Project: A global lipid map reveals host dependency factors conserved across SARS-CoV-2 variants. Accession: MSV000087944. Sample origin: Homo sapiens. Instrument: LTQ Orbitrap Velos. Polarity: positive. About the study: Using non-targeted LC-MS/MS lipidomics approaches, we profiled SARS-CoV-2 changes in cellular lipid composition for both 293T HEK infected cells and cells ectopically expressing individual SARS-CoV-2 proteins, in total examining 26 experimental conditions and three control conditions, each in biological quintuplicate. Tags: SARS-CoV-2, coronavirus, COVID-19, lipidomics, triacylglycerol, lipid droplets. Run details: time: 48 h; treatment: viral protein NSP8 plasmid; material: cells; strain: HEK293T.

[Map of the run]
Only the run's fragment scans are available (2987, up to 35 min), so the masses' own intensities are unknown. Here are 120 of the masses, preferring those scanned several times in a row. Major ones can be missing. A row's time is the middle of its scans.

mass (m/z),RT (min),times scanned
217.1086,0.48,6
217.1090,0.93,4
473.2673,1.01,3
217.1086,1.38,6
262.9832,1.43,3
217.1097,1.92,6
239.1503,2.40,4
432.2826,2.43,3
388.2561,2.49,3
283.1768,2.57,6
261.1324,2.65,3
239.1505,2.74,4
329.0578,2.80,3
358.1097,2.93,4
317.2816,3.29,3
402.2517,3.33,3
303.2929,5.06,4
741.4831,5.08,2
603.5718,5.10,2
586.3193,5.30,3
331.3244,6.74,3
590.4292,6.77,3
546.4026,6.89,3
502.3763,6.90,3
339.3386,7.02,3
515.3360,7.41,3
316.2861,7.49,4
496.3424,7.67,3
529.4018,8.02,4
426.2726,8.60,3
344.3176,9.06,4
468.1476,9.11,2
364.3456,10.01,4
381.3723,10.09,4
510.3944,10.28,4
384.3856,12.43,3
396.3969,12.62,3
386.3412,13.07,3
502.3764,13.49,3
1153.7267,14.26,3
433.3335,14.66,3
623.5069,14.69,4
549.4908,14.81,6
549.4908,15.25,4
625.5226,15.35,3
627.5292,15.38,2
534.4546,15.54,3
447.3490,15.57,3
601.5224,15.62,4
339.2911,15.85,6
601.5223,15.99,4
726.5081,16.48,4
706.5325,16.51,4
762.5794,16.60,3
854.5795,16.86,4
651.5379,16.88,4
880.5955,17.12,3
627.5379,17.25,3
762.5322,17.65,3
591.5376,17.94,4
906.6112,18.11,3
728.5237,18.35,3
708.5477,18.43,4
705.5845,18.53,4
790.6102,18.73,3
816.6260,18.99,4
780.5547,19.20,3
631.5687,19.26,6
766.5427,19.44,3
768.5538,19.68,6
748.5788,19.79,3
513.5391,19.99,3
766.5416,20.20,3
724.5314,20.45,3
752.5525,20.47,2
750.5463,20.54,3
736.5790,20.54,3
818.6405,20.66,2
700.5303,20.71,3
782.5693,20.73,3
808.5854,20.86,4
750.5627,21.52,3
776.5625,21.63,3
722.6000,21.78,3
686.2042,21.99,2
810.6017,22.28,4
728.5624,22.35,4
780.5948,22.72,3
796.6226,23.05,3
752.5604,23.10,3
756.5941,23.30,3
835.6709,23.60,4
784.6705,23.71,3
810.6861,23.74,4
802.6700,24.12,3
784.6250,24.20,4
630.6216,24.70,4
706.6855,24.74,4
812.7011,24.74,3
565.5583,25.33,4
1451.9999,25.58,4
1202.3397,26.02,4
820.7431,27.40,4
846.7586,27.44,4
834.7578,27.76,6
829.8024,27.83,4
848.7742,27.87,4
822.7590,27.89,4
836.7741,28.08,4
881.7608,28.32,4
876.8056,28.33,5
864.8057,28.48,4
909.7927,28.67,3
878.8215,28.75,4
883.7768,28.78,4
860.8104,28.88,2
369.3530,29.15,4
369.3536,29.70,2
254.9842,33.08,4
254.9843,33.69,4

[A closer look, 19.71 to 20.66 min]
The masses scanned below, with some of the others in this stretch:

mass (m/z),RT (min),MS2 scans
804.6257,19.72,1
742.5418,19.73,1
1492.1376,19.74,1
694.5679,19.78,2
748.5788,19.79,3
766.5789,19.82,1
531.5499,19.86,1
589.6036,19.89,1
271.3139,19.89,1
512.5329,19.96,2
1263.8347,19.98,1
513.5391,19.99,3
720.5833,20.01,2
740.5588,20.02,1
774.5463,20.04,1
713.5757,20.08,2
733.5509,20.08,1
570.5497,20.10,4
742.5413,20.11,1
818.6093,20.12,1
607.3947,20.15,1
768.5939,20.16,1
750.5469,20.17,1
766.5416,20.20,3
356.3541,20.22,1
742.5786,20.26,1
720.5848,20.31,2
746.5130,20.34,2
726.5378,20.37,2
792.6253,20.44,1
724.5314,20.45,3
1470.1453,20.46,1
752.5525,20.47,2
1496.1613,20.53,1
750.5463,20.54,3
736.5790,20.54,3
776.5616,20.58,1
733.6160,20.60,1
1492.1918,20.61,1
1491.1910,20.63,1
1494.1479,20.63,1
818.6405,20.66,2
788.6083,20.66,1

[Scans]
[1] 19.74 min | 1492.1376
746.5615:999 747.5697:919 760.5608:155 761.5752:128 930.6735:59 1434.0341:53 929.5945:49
Best ion formula, uncertain: C82H161N2O16P2+. This ion alone may not settle the call. Some main peaks are unassigned, so the spectrum may be mixed.

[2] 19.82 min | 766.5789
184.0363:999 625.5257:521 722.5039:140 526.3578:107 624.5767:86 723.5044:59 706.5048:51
Best ion formula, uncertain: C44H81NO7P+. A better scan would help confirm this.

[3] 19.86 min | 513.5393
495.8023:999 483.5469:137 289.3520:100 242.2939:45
Reads as inorganic or metal-containing ion. Confidence 0.80.

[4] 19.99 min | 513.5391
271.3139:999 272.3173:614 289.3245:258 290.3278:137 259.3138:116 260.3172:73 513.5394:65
Reads as inorganic or metal-containing ion. A better scan would help confirm this. Confidence 0.77.

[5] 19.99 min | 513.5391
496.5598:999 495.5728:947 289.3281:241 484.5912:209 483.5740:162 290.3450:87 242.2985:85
Reads as inorganic or metal-containing ion. A better scan would help confirm this. Confidence 0.78.

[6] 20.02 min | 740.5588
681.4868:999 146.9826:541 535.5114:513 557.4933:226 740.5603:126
Tentatively the lipid PC O-32:1 (C40H80NO7P, [M+Na]+). Confidence 0.55.
Peaks:
  146.9826 C2H5NaO4P+
  535.5114 C35H67O3+
  557.4933 C35H66NaO3+
  681.4868 C37H71NaO7P+ loss of C3H9N
  740.5603 C40H80NNaO7P+ (precursor)

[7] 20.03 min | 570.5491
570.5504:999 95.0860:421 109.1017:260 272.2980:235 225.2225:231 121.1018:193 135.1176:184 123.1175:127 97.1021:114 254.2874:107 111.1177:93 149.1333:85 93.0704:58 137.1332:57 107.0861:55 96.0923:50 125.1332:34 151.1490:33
By mass alone: 151.1490 C11H19+, 149.1333 C11H17+, 137.1332 C10H17+, 135.1176 C10H15+, 125.1332 C9H17+, 123.1175 C9H15+, 121.1018 C9H13+, 111.1177 C8H15+, 109.1017 C8H13+, 107.0861 C8H11+, 97.1021 C7H13+, 95.0860 C7H11+, 93.0704 C7H9+. Formula: undetermined. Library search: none.

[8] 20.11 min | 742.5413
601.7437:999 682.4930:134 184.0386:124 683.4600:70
Best ion formula, uncertain: C41H77NO8P+. A better scan would help confirm this. Some main peaks are unassigned, so the spectrum may be mixed.

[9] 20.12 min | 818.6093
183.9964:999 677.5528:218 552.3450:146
Best ion formula, uncertain: C48H85NO7P+. Confidence 0.63.

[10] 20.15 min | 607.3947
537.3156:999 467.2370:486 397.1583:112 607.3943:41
C38H56O4P+; most likely C38H55O4P as [M+H]+. No structure assigned. Confidence 0.88.
Peaks:
  397.1583 C23H26O4P+
  467.2370 C28H36O4P+
  537.3156 C33H46O4P+ loss of C5H10
  607.3943 C38H56O4P+ (precursor)
Possible structures for C38H55O4P [M+H]+ (probability):
  CCC(C)(C)c1ccc(OP(=O)(Oc2ccccc2)Oc2ccc(C(C)(C)CC)cc2C(C)(C)CC)c(C(C)(C)CC)c1 (in silico) 0.10
  CCC(C)(C)c1ccc(OP(=O)(Oc2ccc(C(C)(C)CC)cc2)Oc2ccc(C(C)(C)CC)cc2C(C)(C)CC)cc1 (in silico) 0.06
  something else 0.84

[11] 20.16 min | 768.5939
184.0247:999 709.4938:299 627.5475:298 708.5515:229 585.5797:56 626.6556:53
Best ion formula, uncertain: C44H83NO7P+. A better scan would help confirm this.

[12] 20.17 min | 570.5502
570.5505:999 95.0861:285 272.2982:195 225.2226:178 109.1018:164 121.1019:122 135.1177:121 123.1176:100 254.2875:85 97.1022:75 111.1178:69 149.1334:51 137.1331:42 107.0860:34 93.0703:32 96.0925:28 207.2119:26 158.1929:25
Best ion formula, uncertain: C35H72NO4+. A better scan would help confirm this. Confidence 0.62.
Peaks:
  93.0703 C7H9+
  95.0861 C7H11+
  97.1022 C7H13+
  107.0860 C8H11+
  109.1018 C8H13+
  111.1178 C8H15+
  121.1019 C9H13+
  123.1176 C9H15+
  135.1177 C10H15+
  137.1331 C10H17+
  149.1334 C11H17+
  207.2119 C15H27+
  225.2226 C15H29O+
  570.5505 C35H72NO4+ (precursor)

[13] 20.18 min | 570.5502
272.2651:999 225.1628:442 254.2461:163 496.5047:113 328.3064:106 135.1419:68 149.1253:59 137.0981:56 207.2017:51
Best ion formula, uncertain: C35H72NO4+. A better scan would help confirm this. Some main peaks are unassigned, so the spectrum may be mixed.

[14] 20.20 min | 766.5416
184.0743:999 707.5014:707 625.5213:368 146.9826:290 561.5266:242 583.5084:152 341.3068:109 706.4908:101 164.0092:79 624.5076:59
The ion is C43H77NO8P+.

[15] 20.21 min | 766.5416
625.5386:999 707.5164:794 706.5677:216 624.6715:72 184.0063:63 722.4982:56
Best ion formula, uncertain: C43H77NO8P+.

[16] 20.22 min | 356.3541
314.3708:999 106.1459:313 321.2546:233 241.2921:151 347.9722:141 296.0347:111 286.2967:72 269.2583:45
The ion is C22H46NO2+. Some main peaks are unassigned, so the spectrum may be mixed.

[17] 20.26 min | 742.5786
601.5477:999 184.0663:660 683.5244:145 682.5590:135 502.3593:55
C42H81NO7P+; most likely C42H80NO7P as [M+H]+. No structure assigned. A better scan would help confirm this. Confidence 0.84.
Peaks:
  601.5477 C39H71NO3+•
  682.5590 C40H77NO5P+ loss of C2H4O2

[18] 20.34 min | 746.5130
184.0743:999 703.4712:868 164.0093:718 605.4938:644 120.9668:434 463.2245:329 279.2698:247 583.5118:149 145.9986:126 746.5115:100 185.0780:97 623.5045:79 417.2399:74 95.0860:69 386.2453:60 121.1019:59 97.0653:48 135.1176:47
Best ion formula, uncertain: C41H74NNaO7P+. A better scan would help confirm this. Confidence 0.71.
Peaks:
  95.0860 C7H11+
  97.0653 C6H9O+
  121.1019 C9H13+
  135.1176 C10H15+
  145.9986 C2H6NNaO3P+
  164.0093 C2H8NNaO4P+
  279.2698 C19H35O+
  386.2453 C18H38NNaO4P+
  417.2399 C19H39NaO6P+
  463.2245 C23H37NaO6P+
  583.5118 C39H67O3+
  605.4938 C39H66NaO3+
  703.4712 C39H69NaO7P+ loss of C2H5N
  746.5115 C41H74NNaO7P+ (precursor)

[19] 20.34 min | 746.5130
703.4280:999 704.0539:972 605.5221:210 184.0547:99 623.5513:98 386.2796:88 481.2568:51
Best ion formula, uncertain: C41H74NNaO7P+. A better scan would help confirm this. Some main peaks are unassigned, so the spectrum may be mixed.

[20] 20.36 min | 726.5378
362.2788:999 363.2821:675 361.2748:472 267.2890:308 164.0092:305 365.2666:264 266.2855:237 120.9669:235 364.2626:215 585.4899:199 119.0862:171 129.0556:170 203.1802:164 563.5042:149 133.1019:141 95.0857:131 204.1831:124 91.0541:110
Best ion formula, uncertain: C41H75NO7P+. The selected precursor is its M+2 isotope peak. Confidence 0.87.

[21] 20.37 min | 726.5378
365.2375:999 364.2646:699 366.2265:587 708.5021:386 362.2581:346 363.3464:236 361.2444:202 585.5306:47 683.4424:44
Best ion formula, uncertain: C41H75NO7P+. The selected precursor is its M+2 isotope peak. Confidence 0.71.

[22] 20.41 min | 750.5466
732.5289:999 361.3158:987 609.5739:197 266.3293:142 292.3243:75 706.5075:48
Best ion formula, uncertain: C43H77NO7P+. A better scan would help confirm this.

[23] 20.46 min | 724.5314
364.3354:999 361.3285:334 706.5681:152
Best ion formula, uncertain: C41H75NO7P+. A better scan would help confirm this. Confidence 0.79.

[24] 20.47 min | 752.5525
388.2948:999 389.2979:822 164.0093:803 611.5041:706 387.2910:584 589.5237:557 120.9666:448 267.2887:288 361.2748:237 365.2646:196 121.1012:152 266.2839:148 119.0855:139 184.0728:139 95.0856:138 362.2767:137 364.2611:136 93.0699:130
By mass alone: 95.0856 C7H11+, 93.0699 C7H9+. Formula: undetermined. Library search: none.

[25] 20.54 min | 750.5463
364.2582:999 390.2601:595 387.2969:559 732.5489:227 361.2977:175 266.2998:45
The ion is C43H77NO7P+. A better scan would help confirm this.

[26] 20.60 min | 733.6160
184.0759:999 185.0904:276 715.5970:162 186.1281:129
Best ion formula, uncertain: C41H84N2O6P+. The selected precursor is its M+2 isotope peak. Confidence 0.72.

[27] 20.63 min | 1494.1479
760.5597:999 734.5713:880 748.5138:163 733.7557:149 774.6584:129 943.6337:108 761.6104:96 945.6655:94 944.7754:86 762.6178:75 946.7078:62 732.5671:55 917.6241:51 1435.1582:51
Best ion formula, uncertain: C80H164N2NaO16P2+. This ion alone may not settle the call. Some main peaks are unassigned, so the spectrum may be mixed.

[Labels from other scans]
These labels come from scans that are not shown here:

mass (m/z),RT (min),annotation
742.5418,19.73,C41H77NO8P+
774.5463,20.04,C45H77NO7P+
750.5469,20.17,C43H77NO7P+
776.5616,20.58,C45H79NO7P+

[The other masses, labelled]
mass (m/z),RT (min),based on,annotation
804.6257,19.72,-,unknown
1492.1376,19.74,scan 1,tentatively C82H161N2O16P2+ (the spectrum may be mixed)
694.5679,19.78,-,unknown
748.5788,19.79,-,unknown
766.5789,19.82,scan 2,tentatively C44H81NO7P+
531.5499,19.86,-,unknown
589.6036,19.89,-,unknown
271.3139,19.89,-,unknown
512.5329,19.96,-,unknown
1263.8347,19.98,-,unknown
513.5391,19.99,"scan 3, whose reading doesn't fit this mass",unknown
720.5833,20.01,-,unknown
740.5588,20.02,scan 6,"tentatively PC O-32:1, C40H80NO7P [M+Na]+"
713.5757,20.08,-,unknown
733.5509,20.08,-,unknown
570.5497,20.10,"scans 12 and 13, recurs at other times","tentatively C35H72NO4+ (perhaps background, or a peak's tail)"
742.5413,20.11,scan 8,tentatively C41H77NO8P+ (the spectrum may be mixed)
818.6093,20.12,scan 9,tentatively C48H85NO7P+
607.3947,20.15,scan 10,probably C38H55O4P [M+H]+
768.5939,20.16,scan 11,tentatively C44H83NO7P+
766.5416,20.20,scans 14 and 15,probably C43H77NO8P+
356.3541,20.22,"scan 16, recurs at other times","probably C22H46NO2+ (the spectrum may be mixed) (perhaps background, or a peak's tail)"
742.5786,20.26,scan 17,probably C42H80NO7P [M+H]+
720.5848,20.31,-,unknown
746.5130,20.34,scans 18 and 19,tentatively C41H74NNaO7P+
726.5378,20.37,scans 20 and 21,perhaps an isotope peak of C41H75NO7P+
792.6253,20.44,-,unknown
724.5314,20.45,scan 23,tentatively C41H75NO7P+
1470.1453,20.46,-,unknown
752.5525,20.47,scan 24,unknown
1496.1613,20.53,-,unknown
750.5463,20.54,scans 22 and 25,tentatively C43H77NO7P+
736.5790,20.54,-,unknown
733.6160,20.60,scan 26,perhaps an isotope peak of C41H84N2O6P+
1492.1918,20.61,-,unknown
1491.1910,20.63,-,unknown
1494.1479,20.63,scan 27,tentatively C80H164N2NaO16P2+ (the spectrum may be mixed)
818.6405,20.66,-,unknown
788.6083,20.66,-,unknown